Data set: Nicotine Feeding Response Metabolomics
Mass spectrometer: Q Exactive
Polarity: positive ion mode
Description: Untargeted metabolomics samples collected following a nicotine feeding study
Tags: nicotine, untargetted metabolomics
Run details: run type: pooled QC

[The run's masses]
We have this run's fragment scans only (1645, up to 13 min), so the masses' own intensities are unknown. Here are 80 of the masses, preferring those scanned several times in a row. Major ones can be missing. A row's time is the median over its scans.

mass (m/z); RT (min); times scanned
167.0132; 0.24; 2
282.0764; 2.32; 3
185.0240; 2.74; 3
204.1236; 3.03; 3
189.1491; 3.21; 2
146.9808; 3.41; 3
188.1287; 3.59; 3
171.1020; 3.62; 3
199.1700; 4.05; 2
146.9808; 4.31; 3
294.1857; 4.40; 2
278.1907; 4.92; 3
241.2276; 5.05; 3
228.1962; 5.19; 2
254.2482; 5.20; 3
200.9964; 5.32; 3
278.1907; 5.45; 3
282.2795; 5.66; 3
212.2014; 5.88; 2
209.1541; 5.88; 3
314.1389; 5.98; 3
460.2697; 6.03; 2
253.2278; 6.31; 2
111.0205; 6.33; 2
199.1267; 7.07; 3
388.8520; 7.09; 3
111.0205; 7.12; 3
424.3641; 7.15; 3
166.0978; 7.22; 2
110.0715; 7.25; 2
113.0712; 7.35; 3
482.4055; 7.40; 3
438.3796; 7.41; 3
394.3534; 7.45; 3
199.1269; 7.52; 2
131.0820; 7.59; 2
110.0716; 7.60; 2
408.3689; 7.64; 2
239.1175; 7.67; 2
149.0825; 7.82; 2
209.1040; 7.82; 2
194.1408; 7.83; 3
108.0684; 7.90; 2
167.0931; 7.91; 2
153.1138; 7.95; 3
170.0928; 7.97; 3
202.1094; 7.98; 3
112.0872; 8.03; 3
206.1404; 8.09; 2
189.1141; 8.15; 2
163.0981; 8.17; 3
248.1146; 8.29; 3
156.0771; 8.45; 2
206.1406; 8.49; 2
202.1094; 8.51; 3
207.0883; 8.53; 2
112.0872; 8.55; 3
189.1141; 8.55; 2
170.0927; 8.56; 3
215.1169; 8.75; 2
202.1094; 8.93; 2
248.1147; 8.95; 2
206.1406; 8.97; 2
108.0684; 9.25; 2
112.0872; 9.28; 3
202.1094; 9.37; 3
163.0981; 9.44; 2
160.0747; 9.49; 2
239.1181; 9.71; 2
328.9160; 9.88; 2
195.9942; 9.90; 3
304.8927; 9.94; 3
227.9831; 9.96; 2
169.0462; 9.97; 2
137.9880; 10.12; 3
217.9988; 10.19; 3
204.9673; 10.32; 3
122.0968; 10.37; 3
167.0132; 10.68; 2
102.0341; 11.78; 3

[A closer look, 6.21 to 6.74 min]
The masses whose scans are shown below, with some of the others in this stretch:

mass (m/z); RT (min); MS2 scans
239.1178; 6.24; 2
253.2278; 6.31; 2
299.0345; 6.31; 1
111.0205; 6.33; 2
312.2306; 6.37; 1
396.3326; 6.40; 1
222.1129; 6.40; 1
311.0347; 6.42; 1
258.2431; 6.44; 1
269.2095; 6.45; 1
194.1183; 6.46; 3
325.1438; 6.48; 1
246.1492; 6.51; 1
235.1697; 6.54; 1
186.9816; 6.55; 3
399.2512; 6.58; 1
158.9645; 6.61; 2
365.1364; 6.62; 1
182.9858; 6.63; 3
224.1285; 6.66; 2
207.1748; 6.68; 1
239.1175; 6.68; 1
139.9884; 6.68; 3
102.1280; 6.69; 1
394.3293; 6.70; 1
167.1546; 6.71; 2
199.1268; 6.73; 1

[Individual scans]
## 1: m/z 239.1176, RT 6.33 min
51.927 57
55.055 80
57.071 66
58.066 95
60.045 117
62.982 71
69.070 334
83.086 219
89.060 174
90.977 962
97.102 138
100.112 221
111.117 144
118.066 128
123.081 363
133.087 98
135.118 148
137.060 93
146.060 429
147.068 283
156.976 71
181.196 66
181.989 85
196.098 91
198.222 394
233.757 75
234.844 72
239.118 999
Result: Tentative composition C15H15N2O+. This spectrum alone may not be enough to confirm it.

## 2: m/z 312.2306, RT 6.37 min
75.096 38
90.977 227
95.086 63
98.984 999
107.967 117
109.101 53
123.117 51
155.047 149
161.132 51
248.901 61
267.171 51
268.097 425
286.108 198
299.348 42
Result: Likely formula C14H31O4P ([M+NH4]+, ion C14H35NO4P+). Likely class: Organic phosphoric acids and derivatives.
Peak formulas, by exact mass:
- 95.086 = C7H11+
- 98.984 = H4O4P+
- 109.101 = C8H13+
- 123.117 = C9H15+
- 155.047 = C4H12O4P+
- 161.132 = C12H17+

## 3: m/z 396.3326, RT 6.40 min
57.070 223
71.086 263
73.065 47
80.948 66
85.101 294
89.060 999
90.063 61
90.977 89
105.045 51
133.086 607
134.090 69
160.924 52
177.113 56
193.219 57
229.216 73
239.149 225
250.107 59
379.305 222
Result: [M+NH4]+ of C20H42O6; a weak lead is 2-[2-[2-[2-(2-decoxyethoxy)ethoxy]ethoxy]ethoxy]ethanol, CCCCCCCCCCOCCOCCOCCOCCOCCO or something close to it. Likely class: Organooxygen compounds.
Peak formulas, by exact mass:
- 57.070 = C4H9+
- 71.086 = C5H11+
- 73.065 = C4H9O+
- 85.101 = C6H13+
- 89.060 = C4H9O2+
- 133.086 = C6H13O3+
- 177.113 = C8H17O4+
- 239.149 = C10H23O6+
- 379.305 = C20H43O6+

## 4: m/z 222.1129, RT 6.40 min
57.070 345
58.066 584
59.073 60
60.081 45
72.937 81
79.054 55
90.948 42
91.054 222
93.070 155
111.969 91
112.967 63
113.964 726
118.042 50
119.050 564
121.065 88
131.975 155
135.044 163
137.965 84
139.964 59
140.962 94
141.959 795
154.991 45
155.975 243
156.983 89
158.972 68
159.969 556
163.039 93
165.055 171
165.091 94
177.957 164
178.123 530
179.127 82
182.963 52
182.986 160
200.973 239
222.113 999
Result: Tentative composition C12H16NO3+.

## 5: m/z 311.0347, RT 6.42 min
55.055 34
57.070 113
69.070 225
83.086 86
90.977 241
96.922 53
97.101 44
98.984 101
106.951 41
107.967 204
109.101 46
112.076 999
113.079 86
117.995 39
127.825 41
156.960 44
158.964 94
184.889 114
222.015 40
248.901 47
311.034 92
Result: Fragments with one fitting formula: 83.086 C6H11+, 69.070 C5H9+, 57.070 C4H9+.

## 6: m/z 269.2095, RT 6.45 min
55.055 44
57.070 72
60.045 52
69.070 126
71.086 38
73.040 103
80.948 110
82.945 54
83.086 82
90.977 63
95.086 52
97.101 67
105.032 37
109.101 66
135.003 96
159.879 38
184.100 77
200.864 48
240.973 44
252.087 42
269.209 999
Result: Tentative composition C14H30NaO3+. This ion alone may not settle the call.

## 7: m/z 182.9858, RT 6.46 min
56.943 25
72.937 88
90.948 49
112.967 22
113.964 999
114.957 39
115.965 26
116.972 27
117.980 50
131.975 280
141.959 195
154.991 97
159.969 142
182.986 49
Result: Likely inorganic or metal-containing ion.

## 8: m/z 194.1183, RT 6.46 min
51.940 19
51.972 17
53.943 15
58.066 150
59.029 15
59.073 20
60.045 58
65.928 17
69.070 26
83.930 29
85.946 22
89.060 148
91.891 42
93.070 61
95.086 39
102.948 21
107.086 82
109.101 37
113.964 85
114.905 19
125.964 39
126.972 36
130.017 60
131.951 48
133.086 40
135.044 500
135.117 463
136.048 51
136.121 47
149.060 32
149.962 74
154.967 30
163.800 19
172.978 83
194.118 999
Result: Tentative composition C11H16NO2+.
Peak formulas, by exact mass:
- 58.066 = C3H8N+
- 60.045 = C2H6NO+
- 69.070 = C5H9+
- 93.070 = C7H9+
- 95.086 = C7H11+
- 107.086 = C8H11+
- 109.101 = C8H13+
- 135.044 = C8H7O2+
- 135.117 = C10H15+
- 149.060 = C9H9O2+
- 194.118 = C11H16NO2+ (precursor)

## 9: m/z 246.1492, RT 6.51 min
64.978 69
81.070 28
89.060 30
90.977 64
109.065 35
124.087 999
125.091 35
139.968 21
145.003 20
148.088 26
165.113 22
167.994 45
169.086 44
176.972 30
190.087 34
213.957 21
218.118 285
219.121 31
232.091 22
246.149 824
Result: Mass differences fit C2H4 to 218.118. Fragments with one fitting formula: 124.087 C6H10N3+.

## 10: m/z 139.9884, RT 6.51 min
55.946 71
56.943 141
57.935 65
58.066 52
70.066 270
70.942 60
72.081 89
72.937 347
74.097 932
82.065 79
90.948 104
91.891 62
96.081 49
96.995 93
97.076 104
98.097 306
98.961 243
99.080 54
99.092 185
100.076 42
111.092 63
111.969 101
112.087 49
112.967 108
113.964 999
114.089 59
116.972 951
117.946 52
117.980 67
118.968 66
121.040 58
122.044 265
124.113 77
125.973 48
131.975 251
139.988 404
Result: Likely inorganic or metal-containing ion. A better scan would help confirm this.

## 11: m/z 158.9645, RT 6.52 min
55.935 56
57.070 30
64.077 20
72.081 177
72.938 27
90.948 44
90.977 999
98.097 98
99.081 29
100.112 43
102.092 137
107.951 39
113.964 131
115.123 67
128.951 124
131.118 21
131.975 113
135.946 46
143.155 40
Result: Likely salt cluster ion. A better scan would help confirm this.

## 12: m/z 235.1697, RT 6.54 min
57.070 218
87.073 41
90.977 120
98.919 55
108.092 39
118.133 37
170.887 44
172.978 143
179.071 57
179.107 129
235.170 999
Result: Likely 3,5-Ditert-butyl-4-hydroxybenzaldehyde, CC(C)(C)c1cc(C=O)cc(C(C)(C)C)c1O (C15H22O2, [M+H]+).

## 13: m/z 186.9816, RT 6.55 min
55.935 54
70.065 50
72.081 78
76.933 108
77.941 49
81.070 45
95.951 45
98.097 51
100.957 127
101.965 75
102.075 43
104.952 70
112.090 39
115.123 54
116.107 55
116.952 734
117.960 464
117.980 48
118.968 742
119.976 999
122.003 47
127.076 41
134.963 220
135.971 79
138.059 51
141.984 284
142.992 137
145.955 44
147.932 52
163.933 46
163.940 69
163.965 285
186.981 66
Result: Likely inorganic or metal-containing ion.

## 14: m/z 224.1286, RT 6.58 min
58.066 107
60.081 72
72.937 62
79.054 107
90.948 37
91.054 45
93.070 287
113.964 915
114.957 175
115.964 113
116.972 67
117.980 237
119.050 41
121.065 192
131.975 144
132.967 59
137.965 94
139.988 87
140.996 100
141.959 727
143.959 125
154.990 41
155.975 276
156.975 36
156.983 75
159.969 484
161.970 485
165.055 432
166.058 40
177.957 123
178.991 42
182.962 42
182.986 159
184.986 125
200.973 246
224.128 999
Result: Tentative composition C12H18NO3+. This spectrum alone may not be enough to confirm it. Some main peaks are unassigned, so the spectrum may be mixed.

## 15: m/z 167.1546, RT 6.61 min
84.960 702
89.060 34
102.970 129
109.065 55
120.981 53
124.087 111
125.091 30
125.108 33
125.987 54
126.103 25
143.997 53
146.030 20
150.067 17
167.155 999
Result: Tentative composition C10H19N2+. This spectrum alone may not be enough to confirm it.

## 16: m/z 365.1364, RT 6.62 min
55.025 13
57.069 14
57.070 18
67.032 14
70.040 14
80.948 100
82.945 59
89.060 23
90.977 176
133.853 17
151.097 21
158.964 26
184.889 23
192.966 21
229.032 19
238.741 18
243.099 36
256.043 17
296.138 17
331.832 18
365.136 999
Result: Ion formula C20H22NaO5+; adduct and structure open. This ion alone may not settle the call.

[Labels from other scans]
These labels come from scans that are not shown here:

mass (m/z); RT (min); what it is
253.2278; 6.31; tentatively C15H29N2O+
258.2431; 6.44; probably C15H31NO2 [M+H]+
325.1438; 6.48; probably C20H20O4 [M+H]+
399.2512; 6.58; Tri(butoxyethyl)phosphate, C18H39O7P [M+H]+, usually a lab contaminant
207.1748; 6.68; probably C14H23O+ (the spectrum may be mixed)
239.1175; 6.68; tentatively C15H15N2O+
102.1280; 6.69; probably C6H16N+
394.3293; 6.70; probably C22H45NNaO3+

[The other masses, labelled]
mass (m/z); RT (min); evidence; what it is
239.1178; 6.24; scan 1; tentatively C15H15N2O+
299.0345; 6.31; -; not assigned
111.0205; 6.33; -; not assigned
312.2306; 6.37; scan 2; probably C14H31O4P [M+NH4]+
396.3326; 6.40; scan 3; tentatively 2-[2-[2-[2-(2-decoxyethoxy)ethoxy]ethoxy]ethoxy]ethanol or an isomer, C20H42O6 [M+NH4]+, usually a lab contaminant
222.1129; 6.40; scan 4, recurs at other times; tentatively C12H16NO3+ (perhaps background, or a peak's tail)
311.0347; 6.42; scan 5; not assigned
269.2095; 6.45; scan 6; tentatively C14H30NaO3+
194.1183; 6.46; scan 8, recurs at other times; tentatively C11H16NO2+ (perhaps background, or a peak's tail)
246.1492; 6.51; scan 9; not assigned
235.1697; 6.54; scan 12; likely 3,5-Ditert-butyl-4-hydroxybenzaldehyde, C15H22O2 [M+H]+, usually a lab contaminant
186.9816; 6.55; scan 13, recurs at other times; probably an inorganic or metal-containing ion (perhaps background, or a peak's tail)
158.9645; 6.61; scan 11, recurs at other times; probably a salt cluster ion (perhaps background, or a peak's tail)
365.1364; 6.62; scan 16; probably C20H22NaO5+
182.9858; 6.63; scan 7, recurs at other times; probably an inorganic or metal-containing ion (perhaps background, or a peak's tail)
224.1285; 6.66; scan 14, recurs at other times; tentatively C12H18NO3+ (the spectrum may be mixed) (perhaps background, or a peak's tail)
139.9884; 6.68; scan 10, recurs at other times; probably an inorganic or metal-containing ion (perhaps background, or a peak's tail)
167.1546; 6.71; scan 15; tentatively C10H19N2+
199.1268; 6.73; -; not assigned